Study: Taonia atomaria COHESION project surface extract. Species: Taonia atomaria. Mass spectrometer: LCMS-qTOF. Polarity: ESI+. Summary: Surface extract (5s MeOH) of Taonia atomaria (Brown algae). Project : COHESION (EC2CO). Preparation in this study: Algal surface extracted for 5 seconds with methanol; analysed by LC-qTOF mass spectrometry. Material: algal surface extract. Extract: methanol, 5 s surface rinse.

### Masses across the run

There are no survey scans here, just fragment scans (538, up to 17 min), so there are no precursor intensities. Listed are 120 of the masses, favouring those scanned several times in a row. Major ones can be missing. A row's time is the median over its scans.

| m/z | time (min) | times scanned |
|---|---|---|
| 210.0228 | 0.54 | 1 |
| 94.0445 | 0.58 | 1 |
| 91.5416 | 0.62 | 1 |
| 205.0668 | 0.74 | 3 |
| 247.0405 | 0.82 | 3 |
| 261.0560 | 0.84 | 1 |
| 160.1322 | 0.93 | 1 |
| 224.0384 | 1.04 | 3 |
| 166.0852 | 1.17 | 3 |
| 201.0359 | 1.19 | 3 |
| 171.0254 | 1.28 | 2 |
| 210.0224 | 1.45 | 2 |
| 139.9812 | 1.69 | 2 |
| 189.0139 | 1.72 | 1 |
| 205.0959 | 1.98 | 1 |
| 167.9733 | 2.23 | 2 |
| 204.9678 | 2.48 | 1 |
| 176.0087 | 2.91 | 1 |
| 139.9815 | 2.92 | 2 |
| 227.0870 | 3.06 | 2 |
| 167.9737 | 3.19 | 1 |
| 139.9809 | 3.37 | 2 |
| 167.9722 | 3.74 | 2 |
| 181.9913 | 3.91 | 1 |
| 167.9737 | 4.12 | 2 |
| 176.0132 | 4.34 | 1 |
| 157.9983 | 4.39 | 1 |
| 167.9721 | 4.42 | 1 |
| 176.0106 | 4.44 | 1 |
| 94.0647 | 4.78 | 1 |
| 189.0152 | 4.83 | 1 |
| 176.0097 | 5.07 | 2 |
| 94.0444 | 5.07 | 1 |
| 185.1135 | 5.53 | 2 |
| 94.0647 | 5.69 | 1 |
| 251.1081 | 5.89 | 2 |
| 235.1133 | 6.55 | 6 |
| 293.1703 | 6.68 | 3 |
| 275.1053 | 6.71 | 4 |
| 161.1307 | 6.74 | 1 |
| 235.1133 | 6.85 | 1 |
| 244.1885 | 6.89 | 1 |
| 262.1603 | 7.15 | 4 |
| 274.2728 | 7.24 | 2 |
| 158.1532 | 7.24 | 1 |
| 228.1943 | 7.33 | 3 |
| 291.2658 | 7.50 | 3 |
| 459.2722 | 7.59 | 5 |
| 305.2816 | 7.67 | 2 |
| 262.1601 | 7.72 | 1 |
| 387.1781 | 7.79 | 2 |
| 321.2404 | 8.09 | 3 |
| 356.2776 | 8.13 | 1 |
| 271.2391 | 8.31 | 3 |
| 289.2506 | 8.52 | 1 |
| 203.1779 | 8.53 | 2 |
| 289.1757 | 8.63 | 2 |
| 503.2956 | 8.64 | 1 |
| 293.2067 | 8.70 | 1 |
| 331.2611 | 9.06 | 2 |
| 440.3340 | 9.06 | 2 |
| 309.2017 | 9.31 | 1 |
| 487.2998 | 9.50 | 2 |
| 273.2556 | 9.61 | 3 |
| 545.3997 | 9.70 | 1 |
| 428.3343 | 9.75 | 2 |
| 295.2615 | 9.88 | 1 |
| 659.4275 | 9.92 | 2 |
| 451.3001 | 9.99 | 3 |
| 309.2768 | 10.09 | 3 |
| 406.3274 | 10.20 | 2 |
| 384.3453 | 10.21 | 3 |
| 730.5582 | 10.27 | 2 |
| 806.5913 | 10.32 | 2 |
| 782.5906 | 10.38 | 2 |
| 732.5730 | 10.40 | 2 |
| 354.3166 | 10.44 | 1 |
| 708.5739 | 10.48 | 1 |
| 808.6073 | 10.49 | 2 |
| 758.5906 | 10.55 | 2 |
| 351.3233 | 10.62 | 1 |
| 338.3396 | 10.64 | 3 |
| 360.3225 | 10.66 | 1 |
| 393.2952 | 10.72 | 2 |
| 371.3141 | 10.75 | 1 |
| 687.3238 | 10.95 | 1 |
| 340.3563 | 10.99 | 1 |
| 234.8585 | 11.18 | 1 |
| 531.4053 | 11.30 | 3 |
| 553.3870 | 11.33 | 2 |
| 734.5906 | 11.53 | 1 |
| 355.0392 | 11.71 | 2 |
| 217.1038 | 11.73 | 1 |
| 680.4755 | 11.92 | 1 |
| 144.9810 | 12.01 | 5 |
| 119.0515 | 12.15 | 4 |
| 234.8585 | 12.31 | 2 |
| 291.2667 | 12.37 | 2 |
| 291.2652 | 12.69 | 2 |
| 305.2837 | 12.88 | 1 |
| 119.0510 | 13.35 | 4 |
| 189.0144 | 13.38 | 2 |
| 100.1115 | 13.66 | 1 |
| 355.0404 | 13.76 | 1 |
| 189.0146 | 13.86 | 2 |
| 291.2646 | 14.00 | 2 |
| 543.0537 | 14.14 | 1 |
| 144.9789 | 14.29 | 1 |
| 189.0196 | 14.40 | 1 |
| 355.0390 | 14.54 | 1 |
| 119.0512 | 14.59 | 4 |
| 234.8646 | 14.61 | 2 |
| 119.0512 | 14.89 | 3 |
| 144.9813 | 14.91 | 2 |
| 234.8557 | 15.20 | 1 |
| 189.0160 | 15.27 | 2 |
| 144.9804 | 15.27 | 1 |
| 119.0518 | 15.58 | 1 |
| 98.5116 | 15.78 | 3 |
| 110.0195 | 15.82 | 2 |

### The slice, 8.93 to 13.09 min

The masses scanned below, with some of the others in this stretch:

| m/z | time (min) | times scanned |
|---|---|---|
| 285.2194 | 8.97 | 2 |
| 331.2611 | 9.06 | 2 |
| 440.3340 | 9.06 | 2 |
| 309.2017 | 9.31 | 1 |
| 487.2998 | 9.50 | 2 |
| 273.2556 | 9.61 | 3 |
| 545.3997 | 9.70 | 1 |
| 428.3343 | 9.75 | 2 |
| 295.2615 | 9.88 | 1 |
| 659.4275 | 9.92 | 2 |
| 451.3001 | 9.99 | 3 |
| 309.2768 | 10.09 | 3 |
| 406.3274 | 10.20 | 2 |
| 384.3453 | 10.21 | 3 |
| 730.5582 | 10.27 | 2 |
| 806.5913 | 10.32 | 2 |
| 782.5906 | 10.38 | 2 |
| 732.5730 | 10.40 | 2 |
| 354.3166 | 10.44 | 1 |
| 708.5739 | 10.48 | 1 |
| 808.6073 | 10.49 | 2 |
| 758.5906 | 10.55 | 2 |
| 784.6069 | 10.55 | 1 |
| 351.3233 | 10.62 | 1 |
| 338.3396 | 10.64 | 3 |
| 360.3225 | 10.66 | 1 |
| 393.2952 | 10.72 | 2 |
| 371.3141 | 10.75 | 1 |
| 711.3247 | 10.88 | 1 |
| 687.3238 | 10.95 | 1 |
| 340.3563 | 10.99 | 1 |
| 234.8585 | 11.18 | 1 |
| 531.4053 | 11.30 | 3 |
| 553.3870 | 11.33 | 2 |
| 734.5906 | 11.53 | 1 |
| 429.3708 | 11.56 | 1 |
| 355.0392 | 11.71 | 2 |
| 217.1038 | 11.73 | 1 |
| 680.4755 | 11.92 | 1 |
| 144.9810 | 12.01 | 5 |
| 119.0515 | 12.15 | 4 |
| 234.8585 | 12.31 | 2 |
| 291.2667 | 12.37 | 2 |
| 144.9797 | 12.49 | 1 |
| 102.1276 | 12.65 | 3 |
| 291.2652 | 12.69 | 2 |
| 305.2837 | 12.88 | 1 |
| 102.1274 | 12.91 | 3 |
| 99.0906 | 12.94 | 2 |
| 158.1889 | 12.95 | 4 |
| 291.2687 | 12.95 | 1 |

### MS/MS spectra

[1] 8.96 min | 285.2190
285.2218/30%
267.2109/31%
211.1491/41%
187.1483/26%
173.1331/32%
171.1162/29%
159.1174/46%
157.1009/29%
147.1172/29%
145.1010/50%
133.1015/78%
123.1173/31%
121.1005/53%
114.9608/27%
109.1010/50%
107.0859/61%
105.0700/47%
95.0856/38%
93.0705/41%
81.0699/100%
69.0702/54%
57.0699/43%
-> Composition C20H29O+; not identified further. (p = 1.00)

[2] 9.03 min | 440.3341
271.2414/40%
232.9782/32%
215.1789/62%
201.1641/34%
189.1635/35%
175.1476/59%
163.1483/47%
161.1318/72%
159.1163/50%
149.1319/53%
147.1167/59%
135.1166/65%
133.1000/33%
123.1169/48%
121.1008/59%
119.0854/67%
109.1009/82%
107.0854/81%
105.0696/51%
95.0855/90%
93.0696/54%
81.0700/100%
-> Tentative composition C25H46NO5+. This scan alone may not settle the call. (p = 0.72)

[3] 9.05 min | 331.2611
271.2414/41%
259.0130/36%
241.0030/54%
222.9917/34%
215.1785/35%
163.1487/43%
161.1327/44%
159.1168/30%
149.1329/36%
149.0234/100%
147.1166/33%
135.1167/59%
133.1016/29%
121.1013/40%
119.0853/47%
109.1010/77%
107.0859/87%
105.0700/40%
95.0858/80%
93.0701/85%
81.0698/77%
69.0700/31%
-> Fragment formulas: 107.0859 C8H11+, 93.0701 C7H9+. Composition C22H35O2+; not identified further. (p = 0.99)

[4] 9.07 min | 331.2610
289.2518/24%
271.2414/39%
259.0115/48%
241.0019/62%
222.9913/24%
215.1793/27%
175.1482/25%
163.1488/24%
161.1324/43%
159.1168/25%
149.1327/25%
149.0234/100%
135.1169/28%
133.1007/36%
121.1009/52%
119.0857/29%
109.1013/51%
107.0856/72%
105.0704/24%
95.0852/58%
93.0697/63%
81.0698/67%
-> Fragments: 107.0856 C8H11+, 81.0698 C6H9+. Composition C22H35O2+; not identified further. (p = 0.99)

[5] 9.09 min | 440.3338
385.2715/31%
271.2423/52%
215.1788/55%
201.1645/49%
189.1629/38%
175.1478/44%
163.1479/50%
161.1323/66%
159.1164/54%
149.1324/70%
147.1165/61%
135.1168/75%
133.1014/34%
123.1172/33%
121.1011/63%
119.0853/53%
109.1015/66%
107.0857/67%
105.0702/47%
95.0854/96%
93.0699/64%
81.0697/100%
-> Ion C25H46NO5+, likely [M+NH4]+ of C25H42O5; structure open. This ion alone may not settle the call. (p = 0.73)

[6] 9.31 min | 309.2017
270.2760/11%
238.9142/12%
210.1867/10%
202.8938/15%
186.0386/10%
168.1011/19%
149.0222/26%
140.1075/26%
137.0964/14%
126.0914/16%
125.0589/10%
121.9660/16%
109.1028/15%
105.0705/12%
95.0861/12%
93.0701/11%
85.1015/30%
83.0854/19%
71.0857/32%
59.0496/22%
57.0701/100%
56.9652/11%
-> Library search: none. No confident formula. Low-mass fragments fit 140.1075 C8H14NO+, 85.1015 C6H13+, 71.0857 C5H11+, 59.0496 C3H7O+, 57.0701 C4H9+.

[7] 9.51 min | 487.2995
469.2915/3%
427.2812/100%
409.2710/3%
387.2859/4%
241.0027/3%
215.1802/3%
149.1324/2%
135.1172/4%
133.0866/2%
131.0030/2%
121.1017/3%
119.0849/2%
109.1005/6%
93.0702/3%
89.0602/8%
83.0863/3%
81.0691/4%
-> Fragment formulas: 427.2812 C25H40NaO4+, 387.2859 C23H40NaO3+, 109.1005 C8H13+, 81.0691 C6H9+. Ion C27H44NaO6+, likely [M+Na]+ of C27H44O6; structure open. (p = 0.83)

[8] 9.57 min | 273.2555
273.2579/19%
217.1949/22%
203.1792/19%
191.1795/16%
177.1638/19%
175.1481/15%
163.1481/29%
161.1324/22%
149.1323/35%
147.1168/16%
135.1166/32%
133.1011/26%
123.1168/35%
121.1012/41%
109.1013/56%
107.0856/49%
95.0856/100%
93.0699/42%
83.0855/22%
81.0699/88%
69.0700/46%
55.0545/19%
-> Fragments: 109.1013 C8H13+, 95.0856 C7H11+, 81.0699 C6H9+. Composition C20H33+; not identified further. (p = 1.00)

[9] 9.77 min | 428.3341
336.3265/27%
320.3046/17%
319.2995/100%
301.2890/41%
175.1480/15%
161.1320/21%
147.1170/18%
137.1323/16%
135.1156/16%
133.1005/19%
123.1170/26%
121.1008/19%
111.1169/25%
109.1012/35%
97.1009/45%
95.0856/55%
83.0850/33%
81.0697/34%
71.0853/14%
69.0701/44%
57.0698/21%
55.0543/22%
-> Composition C24H46NO5+; not identified further. (p = 0.98)

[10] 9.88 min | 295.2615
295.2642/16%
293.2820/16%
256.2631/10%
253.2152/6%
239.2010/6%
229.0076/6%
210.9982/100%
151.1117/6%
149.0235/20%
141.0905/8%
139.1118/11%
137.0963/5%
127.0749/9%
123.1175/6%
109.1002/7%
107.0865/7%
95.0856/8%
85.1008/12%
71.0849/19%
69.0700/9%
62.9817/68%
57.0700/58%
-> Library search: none. No confident formula. Low-mass fragments fit 95.0856 C7H11+, 85.1008 C6H13+, 71.0849 C5H11+, 69.0700 C5H9+, 57.0700 C4H9+.

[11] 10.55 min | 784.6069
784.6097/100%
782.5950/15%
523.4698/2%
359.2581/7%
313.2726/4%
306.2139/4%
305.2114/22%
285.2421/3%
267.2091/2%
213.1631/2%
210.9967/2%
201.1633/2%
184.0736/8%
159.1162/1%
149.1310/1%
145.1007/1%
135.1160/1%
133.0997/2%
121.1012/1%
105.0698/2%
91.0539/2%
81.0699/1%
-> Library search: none. No confident formula. Low-mass fragments fit 159.1162 C12H15+, 121.1012 C9H13+, 105.0698 C8H9+, 91.0539 C7H7+, 81.0699 C6H9+.

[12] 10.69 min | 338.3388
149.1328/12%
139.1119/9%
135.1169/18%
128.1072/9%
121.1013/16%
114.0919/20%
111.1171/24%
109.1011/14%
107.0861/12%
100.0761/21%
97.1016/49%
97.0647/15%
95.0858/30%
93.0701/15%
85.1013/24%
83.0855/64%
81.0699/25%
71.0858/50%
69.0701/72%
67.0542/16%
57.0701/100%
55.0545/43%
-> Lipid FA 22:1 amide (C22H43NO, [M+H]+); chains and positions are not fixed. (p = 0.92)

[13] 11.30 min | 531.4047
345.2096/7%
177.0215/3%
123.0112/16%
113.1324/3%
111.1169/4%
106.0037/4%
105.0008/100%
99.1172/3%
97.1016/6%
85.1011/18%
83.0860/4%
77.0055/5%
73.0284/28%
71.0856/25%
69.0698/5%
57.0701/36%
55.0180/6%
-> Assigned product ions: 105.0008 C3H5O2S+, 73.0284 C3H5O2+. [M+H]+ of C30H58O5S; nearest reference CCCCCCCCCCCCOC(=O)CCSCCC(=O)OCCCCCCC(O)CCCCC, or a close isomer. Chain, branch and double-bond positions are not determined.

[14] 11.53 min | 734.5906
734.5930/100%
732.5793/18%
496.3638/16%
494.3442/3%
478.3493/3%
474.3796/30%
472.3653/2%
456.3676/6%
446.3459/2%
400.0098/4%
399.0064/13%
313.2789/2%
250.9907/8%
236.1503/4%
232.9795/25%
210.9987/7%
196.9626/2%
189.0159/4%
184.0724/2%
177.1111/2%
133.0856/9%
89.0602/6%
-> [M+H]+ of DGTS 34:3, C44H79NO7 (rule-based lipid annotation).

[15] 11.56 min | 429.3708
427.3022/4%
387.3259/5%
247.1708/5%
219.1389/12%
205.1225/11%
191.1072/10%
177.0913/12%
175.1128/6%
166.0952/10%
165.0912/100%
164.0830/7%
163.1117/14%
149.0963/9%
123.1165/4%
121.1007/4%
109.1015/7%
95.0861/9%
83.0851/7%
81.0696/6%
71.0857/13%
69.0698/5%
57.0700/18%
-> Fragments: 165.0912 C10H13O2+, 163.1117 C11H15O+, 71.0857 C5H11+, 57.0700 C4H9+. Composition C29H49O2+; not identified further. (p = 0.99).
Structure candidates, most likely first:
- Cc1c(C)c2c(c(C)c1O)C=CC(C)(CCCC(C)CCCC(C)CCCC(C)C)O2 as [M+H]+ 0.12
- Tocopherylquinone, CC1=C(C)C(=O)C(CCC(C)(O)CCCC(C)CCCC(C)CCCC(C)C)=C(C)C1=O as [M+H-H2O]+ 0.09
- Cc1c(C)c2c(c(C)c1O)CCC(C)(CCCC(C)CCCC(C)CCCC(C)(C)O)O2 as [M+H-H2O]+ 0.04
- 13-hydroxy-alpha-tocopherol, Cc1c(C)c2c(c(C)c1O)CCC(C)(CCCC(C)CCCC(C)CCCC(C)CO)O2 as [M+H-H2O]+ 0.03
- none of these 0.72

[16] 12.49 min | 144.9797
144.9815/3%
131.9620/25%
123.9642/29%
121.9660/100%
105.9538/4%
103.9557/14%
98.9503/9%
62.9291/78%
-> Reads as inorganic or metal-containing ion. (p = 0.80)

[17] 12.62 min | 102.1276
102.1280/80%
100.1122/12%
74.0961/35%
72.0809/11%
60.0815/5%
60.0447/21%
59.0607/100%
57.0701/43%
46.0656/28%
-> Ion C6H16N+, likely [M+H]+ of C6H15N; structure open.

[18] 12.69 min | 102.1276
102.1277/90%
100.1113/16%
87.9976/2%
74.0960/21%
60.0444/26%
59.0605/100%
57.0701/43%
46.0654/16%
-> Fragment formulas: 74.0960 C4H12N+, 57.0701 C4H9+, 46.0654 C2H8N+. Ion C6H16N+, likely [M+H]+ of C6H15N; structure open.

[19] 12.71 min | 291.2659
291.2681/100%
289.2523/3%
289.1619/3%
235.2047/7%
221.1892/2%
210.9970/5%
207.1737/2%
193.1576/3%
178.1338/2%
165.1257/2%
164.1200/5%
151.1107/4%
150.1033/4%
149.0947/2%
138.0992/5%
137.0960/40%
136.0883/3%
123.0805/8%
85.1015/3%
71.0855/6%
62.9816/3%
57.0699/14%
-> Fragments: 137.0960 C9H13O+, 57.0699 C4H9+. Tentative composition C20H35O+. (p = 0.79)

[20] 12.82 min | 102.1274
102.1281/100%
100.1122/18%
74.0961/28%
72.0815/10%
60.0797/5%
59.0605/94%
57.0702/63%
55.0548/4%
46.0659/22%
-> Fragment formulas: 74.0961 C4H12N+, 57.0702 C4H9+. Ion C6H16N+, likely [M+H]+ of C6H15N; structure open. (p = 0.99) Likely class: Organonitrogen compounds.

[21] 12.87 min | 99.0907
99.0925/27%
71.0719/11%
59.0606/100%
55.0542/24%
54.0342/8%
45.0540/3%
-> Fragments: 59.0606 C2H7N2+, 55.0542 C4H7+, 54.0342 C3H4N+. Ion C5H11N2+, likely [M+H]+ of C5H10N2; structure open. (p = 0.89).
Structure candidates for C5H10N2 [M+H]+, most likely first:
- 1-but-3-ynyl-1-methylhydrazine, C#CCCN(C)N 0.12
- 1,1-dimethyl-2-prop-1-ynylhydrazine, CC#CNN(C)C 0.05
- xi-4,5-Dihydro-2,4(5)-dimethyl-1H-imidazole, CC1=NC(C)CN1 0.05
- none of these 0.78

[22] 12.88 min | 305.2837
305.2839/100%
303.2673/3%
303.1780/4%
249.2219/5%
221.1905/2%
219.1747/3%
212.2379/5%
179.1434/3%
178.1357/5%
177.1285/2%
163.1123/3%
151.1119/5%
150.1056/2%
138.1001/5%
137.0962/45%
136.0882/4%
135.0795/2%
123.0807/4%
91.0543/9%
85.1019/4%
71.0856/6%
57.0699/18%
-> Fragment formulas: 137.0962 C9H13O+, 57.0699 C4H9+. Tentative composition C21H37O+. (p = 0.71)

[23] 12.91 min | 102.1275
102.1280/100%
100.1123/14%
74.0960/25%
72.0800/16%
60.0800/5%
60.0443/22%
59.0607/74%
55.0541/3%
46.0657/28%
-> Fragments: 74.0960 C4H12N+, 46.0657 C2H8N+. Ion C6H16N+, likely [M+H]+ of C6H15N; structure open.

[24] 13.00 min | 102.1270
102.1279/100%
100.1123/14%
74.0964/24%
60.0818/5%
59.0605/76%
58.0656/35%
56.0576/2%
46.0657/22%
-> Fragment formulas: 74.0964 C4H12N+, 58.0656 C3H8N+, 46.0657 C2H8N+. Ion C6H16N+, likely [M+H]+ of C6H15N; structure open.

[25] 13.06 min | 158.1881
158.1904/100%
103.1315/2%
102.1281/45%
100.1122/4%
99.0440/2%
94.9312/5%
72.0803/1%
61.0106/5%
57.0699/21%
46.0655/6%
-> Assigned product ions: 102.1281 C6H16N+, 100.1122 C6H14N+, 57.0699 C4H9+, 46.0655 C2H8N+. Ion C10H24N+, likely [M+H]+ of C10H23N; structure open. (p = 0.89).
Structure candidates for C10H23N [M+H]+, most likely first:
- N-butyl-N-ethylbutan-1-amine, CCCCN(CC)CCCC 0.08
- N,N-dipropylbutan-1-amine, CCCCN(CCC)CCC 0.06
- none of these 0.86

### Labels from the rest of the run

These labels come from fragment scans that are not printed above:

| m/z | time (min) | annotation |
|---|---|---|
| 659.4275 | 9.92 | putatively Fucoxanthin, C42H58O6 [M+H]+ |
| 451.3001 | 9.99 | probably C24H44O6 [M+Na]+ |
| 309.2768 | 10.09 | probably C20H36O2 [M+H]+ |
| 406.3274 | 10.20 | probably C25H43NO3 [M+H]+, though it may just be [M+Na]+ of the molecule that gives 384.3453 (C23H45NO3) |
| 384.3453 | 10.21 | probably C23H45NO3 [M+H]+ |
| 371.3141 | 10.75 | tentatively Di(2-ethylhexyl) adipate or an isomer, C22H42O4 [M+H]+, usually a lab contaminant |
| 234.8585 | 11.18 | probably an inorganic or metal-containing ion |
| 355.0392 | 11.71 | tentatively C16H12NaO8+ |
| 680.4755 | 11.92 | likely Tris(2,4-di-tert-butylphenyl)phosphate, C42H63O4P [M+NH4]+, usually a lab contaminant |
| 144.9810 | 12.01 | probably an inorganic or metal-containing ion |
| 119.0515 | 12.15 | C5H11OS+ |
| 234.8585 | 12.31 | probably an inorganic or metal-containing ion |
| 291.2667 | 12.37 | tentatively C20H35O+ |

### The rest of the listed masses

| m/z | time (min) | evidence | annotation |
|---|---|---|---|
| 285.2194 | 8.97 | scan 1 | C20H29O+ |
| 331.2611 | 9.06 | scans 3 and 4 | C22H35O2+ |
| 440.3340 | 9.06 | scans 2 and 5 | probably C25H42O5 [M+NH4]+ |
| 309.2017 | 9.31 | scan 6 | no label |
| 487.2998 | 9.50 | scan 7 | probably C27H44O6 [M+Na]+ |
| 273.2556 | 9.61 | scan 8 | C20H33+ |
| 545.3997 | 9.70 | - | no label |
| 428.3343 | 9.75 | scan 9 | C24H46NO5+ |
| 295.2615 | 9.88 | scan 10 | no label |
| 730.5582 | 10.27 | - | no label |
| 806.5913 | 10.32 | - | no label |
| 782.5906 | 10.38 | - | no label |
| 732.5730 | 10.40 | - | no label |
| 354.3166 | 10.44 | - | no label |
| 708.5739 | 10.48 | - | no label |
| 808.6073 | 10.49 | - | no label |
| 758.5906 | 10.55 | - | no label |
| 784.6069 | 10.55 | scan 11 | no label |
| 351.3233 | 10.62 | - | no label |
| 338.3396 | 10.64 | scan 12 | FA 22:1 amide, C22H43NO [M+H]+, usually a lab contaminant |
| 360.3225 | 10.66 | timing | probably [M+Na]+ of the molecule that gives 338.3396 (FA 22:1 amide), usually a lab contaminant |
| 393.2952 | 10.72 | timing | probably [M+Na]+ of the molecule that gives 371.3141 (tentatively Di(2-ethylhexyl) adipate or an isomer), usually a lab contaminant |
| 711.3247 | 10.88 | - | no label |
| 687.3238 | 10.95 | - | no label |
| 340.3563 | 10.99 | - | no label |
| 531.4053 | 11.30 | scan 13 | tentatively CCCCCCCCCCCCOC(=O)CCSCCC(=O)OCCCCCCC(O)CCCCC or an isomer, C30H58O5S [M+H]+, usually a lab contaminant |
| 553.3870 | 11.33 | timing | probably [M+Na]+ of the molecule that gives 531.4053 (tentatively CCCCCCCCCCCCOC(=O)CCSCCC(=O)OCCCCCCC(O)CCCCC or an isomer), usually a lab contaminant |
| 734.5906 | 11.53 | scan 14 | DGTS 34:3, C44H79NO7 [M+H]+ |
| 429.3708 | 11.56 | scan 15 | C29H49O2+ |
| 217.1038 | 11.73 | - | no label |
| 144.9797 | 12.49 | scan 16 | probably an inorganic or metal-containing ion |
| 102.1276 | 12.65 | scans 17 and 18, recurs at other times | probably C6H15N [M+H]+ (perhaps background, or a peak's tail) |
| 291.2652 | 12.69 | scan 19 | tentatively C20H35O+ |
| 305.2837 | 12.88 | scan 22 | tentatively C21H37O+ |
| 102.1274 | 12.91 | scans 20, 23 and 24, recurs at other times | probably C6H15N [M+H]+ (perhaps background, or a peak's tail) |
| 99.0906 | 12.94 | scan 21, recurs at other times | probably C5H10N2 [M+H]+ (perhaps background, or a peak's tail) |
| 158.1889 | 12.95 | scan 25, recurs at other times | probably C10H23N [M+H]+ (perhaps background, or a peak's tail) |
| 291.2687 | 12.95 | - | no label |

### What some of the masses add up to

- At 10.64 min, 2 masses probably come from one molecule, FA 22:1 amide (C22H43NO), usually a lab contaminant: 338.3396 [M+H]+ and 360.3225 [M+Na]+.
- At 10.75 min, 2 masses probably come from one molecule, tentatively Di(2-ethylhexyl) adipate or an isomer (C22H42O4), usually a lab contaminant: 371.3141 [M+H]+ and 393.2952 [M+Na]+.
- At 11.30 min, 2 masses probably come from one molecule, tentatively CCCCCCCCCCCCOC(=O)CCSCCC(=O)OCCCCCCC(O)CCCCC or an isomer (C30H58O5S), usually a lab contaminant: 531.4053 [M+H]+ and 553.3870 [M+Na]+.